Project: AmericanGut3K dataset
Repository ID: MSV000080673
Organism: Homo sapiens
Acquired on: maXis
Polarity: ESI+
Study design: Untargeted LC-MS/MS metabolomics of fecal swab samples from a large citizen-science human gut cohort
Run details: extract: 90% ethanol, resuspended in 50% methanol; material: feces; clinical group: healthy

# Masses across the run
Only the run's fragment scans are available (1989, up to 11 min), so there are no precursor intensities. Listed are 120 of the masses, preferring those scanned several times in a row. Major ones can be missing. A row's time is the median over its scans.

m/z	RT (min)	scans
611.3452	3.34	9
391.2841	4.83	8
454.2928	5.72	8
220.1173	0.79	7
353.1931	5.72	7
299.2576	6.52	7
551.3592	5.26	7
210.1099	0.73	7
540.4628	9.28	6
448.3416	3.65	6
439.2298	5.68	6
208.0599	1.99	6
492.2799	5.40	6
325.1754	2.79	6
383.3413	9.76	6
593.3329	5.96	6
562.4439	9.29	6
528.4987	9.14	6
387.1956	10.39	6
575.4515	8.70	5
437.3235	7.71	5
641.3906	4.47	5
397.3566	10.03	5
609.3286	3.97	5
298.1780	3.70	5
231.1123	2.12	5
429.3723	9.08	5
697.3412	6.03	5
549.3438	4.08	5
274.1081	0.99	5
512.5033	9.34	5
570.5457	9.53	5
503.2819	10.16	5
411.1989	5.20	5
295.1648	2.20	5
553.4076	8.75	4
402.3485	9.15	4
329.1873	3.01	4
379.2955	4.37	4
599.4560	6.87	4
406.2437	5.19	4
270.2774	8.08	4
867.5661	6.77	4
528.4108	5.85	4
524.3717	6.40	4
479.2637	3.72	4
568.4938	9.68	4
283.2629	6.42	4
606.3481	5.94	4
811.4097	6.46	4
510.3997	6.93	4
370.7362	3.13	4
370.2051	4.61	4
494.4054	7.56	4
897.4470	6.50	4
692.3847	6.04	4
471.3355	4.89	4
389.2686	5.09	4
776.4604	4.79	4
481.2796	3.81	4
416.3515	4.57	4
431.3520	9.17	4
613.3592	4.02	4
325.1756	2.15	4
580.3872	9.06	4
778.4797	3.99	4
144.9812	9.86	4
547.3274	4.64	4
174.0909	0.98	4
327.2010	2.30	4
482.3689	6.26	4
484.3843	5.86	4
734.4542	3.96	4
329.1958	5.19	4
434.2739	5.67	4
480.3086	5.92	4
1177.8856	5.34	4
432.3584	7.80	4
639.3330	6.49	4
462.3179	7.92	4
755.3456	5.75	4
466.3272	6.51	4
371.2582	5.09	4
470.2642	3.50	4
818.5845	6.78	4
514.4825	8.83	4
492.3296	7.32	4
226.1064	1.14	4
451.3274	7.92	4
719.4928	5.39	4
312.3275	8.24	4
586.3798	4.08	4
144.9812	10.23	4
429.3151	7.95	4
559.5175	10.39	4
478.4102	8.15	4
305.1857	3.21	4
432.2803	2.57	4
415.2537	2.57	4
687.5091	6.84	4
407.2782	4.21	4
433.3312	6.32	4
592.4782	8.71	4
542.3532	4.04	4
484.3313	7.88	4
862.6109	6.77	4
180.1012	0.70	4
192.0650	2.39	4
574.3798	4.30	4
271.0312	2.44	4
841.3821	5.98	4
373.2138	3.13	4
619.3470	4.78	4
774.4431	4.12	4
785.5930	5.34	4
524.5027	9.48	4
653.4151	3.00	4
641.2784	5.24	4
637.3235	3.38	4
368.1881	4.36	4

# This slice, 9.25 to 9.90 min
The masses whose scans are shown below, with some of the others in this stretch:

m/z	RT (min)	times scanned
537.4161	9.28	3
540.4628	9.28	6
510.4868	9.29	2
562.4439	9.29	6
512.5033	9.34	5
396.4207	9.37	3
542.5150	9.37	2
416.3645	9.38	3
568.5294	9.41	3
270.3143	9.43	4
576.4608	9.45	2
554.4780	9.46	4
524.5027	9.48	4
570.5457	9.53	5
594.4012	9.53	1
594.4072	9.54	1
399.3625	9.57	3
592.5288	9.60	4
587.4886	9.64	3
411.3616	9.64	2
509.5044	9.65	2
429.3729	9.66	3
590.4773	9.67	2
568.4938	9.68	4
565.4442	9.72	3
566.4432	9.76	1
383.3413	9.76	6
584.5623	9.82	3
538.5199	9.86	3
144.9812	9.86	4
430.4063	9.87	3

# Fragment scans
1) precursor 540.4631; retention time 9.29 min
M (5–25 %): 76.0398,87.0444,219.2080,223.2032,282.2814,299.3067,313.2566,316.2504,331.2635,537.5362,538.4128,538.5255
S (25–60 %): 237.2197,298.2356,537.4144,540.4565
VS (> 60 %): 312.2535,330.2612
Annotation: C32H62NO5+; most likely C32H61NO5 as [M+H]+. No structure assigned. Class: Carboxylic acids and derivatives.
Peak formulas, by exact mass: 76.0398 C2H6NO2+; 87.0444 C4H7O2+; 237.2197 C16H29O+; 298.2356 C17H32NO3+; 312.2535 C18H34NO3+; 330.2612 C18H36NO4+; 540.4565 C32H62NO5+ precursor
Chance of each structure for C32H61NO5 [M+H]+: CC(C)CCCCCCCCCCC(=O)OC(CCCCCCCCCCC(C)C)CC(=O)NCC(=O)O, p=11%; CCCCCCCCCCCCCC(=O)OC(CCCCCCCCCCCCC)CC(=O)NCC(=O)O (in silico), p=8%; something else, p=81%

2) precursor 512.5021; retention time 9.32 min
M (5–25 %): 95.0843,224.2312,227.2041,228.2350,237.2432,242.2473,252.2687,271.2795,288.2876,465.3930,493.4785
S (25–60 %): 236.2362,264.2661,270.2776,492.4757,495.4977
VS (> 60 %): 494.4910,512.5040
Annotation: C32H66NO3+; most likely C32H65NO3 as [M+H]+. No structure assigned. Class: Sphingolipids.
Peak formulas, by exact mass: 95.0843 C7H11+; 236.2362 C16H30N+; 242.2473 C15H32NO+; 252.2687 C17H34N+; 264.2661 C18H34N+; 270.2776 C17H36NO+; 288.2876 C17H38NO2+; 494.4910 C32H64NO2+ loss of H2O; 512.5040 C32H66NO3+ precursor

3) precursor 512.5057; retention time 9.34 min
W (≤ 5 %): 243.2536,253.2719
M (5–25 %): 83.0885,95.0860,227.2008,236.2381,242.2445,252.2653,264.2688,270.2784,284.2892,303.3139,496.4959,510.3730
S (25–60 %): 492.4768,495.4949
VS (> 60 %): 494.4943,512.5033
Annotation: C32H66NO3+; most likely C32H65NO3 as [M+H]+. No structure assigned. Class: Sphingolipids.
Peak formulas, by exact mass: 95.0860 C7H11+; 227.2008 C14H27O2+; 264.2688 C18H34N+; 270.2784 C17H36NO+; 494.4943 C32H64NO2+ loss of H2O; 512.5033 C32H66NO3+ precursor

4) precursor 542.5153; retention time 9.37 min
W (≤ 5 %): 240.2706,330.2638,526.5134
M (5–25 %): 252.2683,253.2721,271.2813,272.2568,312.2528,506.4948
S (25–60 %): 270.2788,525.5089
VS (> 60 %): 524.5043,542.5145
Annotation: C33H68NO4+; most likely C33H67NO4 as [M+H]+. No structure assigned. Class: Sphingolipids.
Peak formulas, by exact mass: 252.2683 C17H34N+; 270.2788 C17H36NO+; 272.2568 C16H34NO2+; 330.2638 C18H36NO4+; 524.5043 C33H66NO3+ loss of H2O; 542.5145 C33H68NO4+ precursor

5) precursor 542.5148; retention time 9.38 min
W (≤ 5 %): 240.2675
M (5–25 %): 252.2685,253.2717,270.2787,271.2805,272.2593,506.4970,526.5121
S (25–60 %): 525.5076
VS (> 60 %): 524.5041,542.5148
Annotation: C33H68NO4+; most likely C33H67NO4 as [M+H]+. No structure assigned. Class: Sphingolipids.
Peak formulas, by exact mass: 240.2675 C16H34N+; 252.2685 C17H34N+; 270.2787 C17H36NO+; 524.5041 C33H66NO3+ loss of H2O; 542.5148 C33H68NO4+ precursor

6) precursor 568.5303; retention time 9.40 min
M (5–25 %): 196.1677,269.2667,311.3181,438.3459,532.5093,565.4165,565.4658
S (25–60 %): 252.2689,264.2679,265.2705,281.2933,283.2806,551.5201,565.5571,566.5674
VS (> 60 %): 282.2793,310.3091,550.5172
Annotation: C35H70NO4+; most likely C35H69NO4 as [M+H]+. No structure assigned.
Peak formulas, by exact mass: 196.1677 C12H22NO+; 252.2689 C17H34N+; 264.2679 C18H34N+; 282.2793 C18H36NO+; 310.3091 C20H40NO+; 532.5093 C35H66NO2+ loss of 2 H2O; 550.5172 C35H68NO3+ loss of H2O

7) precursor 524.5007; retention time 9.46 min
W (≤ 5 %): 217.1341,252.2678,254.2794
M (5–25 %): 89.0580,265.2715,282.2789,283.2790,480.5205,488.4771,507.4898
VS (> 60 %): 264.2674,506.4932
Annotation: Cer 18:1;O2/15:0, C33H65NO3, [M+H]+; ceramide by its class-specific fragments. Double-bond positions are not determined.
Peak formulas, by exact mass: 252.2678 C17H34N+; 264.2674 C18H34N+; 282.2789 C18H36NO+; 506.4932 C33H64NO2+ loss of H2O

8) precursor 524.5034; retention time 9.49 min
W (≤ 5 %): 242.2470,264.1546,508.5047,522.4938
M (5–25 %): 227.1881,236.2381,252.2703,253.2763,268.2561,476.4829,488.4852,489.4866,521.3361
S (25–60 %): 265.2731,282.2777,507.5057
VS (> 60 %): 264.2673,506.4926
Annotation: Fragments are those of a ceramide. Mass fits Cer 18:1;O2/15:0, C33H65NO3, as [M+H]+.
Peak formulas, by exact mass: 242.2470 C15H32NO+; 264.2673 C18H34N+; 282.2777 C18H36NO+; 476.4829 C32H62NO+ loss of CH4O2; 506.4926 C33H64NO2+ loss of H2O

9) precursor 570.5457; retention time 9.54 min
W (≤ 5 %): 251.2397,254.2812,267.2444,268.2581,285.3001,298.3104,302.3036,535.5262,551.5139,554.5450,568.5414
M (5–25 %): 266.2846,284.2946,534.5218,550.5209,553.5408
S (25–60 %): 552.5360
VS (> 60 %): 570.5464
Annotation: [M+H]+ of Cer 35:0;O3, C35H71NO4.
Peak formulas, by exact mass: 266.2846 C18H36N+; 284.2946 C18H38NO+; 298.3104 C19H40NO+; 302.3036 C18H40NO2+; 534.5218 C35H68NO2+ loss of 2 H2O; 552.5360 C35H70NO3+ loss of H2O; 570.5464 C35H72NO4+ precursor

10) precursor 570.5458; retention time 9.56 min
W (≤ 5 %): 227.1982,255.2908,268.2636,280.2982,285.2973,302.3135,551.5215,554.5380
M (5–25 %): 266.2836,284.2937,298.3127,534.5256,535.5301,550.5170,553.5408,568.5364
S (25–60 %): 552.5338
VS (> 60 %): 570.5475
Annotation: C35H72NO4+; most likely C35H71NO4 as [M+H]+. No structure assigned.
Peak formulas, by exact mass: 227.1982 C14H27O2+; 266.2836 C18H36N+; 268.2636 C17H34NO+; 280.2982 C19H38N+; 284.2937 C18H38NO+; 534.5256 C35H68NO2+ loss of 2 H2O; 552.5338 C35H70NO3+ loss of H2O; 570.5475 C35H72NO4+ precursor

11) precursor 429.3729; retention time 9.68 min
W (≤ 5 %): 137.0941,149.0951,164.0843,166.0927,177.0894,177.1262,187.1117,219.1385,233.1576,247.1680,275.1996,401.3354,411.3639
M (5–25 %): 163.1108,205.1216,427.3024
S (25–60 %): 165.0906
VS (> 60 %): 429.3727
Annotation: Ion formula C29H49O2+; adduct and structure open. Class: Prenol lipids.
Peak formulas, by exact mass: 149.0951 C10H13O+; 163.1108 C11H15O+; 165.0906 C10H13O2+; 177.0894 C11H13O2+; 177.1262 C12H17O+; 187.1117 C13H15O+; 205.1216 C13H17O2+; 219.1385 C14H19O2+; 247.1680 C16H23O2+; 275.1996 C18H27O2+; 429.3727 C29H49O2+ precursor

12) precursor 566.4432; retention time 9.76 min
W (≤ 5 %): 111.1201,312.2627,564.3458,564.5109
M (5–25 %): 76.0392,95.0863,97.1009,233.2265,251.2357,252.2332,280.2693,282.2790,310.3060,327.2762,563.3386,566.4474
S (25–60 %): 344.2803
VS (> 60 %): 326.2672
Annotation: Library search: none. Ranked ion formulas (unconfirmed): C33H60NO6+, score 0.34. By mass alone: 97.1009 C7H13+, 76.0392 C2H6NO2+.

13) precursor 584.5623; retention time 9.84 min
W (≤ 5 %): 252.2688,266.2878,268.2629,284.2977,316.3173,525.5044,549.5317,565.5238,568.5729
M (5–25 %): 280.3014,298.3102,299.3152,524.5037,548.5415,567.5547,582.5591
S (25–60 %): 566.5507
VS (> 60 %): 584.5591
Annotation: C36H74NO4+; most likely C36H73NO4 as [M+H]+. No structure assigned. Class: Sphingolipids.
Peak formulas, by exact mass: 252.2688 C17H34N+; 268.2629 C17H34NO+; 298.3102 C19H40NO+; 524.5037 C33H66NO3+ loss of C3H8O; 548.5415 C36H70NO2+ loss of 2 H2O; 566.5507 C36H72NO3+ loss of H2O; 584.5591 C36H74NO4+ precursor

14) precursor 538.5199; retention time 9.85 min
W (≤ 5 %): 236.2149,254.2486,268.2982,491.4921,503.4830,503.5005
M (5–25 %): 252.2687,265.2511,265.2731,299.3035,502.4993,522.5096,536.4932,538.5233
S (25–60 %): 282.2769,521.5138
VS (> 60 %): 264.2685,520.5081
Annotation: Cer 18:1;O2/16:0, C34H67NO3, [M+H]+; ceramide by its class-specific fragments.
Peak formulas, by exact mass: 252.2687 C17H34N+; 264.2685 C18H34N+; 265.2511 C18H33O+; 268.2982 C18H38N+; 282.2769 C18H36NO+; 502.4993 C34H64NO+ loss of 2 H2O; 503.4830 C34H63O2+ loss of H2O + NH3; 520.5081 C34H66NO2+ loss of H2O; 538.5233 C34H68NO3+ precursor

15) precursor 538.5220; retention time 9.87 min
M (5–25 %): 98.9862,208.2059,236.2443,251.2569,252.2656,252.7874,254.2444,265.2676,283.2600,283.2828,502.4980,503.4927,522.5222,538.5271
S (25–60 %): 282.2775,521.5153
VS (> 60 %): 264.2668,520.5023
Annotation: Lipid: Cer 18:1;O2/16:0 (C34H67NO3, [M+H]+). Double-bond positions are not determined.
Peak formulas, by exact mass: 208.2059 C14H26N+; 264.2668 C18H34N+; 282.2775 C18H36NO+; 502.4980 C34H64NO+ loss of 2 H2O

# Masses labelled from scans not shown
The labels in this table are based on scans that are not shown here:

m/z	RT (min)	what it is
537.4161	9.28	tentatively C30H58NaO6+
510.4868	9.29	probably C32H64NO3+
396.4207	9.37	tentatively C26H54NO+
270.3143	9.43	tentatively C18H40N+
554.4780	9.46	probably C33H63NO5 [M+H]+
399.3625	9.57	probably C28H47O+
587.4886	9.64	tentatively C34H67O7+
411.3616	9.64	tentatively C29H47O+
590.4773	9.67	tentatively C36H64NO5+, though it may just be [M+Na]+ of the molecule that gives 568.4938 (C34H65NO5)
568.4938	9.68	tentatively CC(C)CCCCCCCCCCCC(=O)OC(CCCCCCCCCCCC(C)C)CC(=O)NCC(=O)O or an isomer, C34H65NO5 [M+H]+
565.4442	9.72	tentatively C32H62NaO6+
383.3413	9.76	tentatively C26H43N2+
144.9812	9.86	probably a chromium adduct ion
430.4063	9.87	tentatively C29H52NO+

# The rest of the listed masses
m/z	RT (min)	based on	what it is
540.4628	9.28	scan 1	probably C32H61NO5 [M+H]+
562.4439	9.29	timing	probably [M+Na]+ of the molecule that gives 540.4628 (C32H61NO5)
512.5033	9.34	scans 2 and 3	probably C32H65NO3 [M+H]+
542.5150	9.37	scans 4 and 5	probably C33H67NO4 [M+H]+
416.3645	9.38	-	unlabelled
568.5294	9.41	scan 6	probably C35H69NO4 [M+H]+
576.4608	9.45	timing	probably [M+Na]+ of the molecule that gives 554.4780 (C33H63NO5)
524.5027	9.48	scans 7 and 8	Cer 18:1;O2/15:0, C33H65NO3 [M+H]+
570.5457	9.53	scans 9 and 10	Cer 35:0;O3, C35H71NO4 [M+H]+
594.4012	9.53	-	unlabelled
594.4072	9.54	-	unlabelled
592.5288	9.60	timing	probably [M+Na]+ of the molecule that gives 570.5457 (Cer 35:0;O3)
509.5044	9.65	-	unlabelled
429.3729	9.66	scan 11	C29H49O2+
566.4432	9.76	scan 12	unlabelled
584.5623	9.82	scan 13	probably C36H73NO4 [M+H]+
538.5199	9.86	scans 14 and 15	Cer 18:1;O2/16:0, C34H67NO3 [M+H]+

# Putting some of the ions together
- At 9.28 min, 2 masses probably come from one molecule, C32H61NO5: 540.4628 [M+H]+ and 562.4439 [M+Na]+.
- At 9.46 min, 2 masses probably come from one molecule, C33H63NO5: 554.4780 [M+H]+ and 576.4608 [M+Na]+.
- At 9.53 min, 2 masses probably come from one molecule, Cer 35:0;O3 (C35H71NO4): 570.5457 [M+H]+ and 592.5288 [M+Na]+.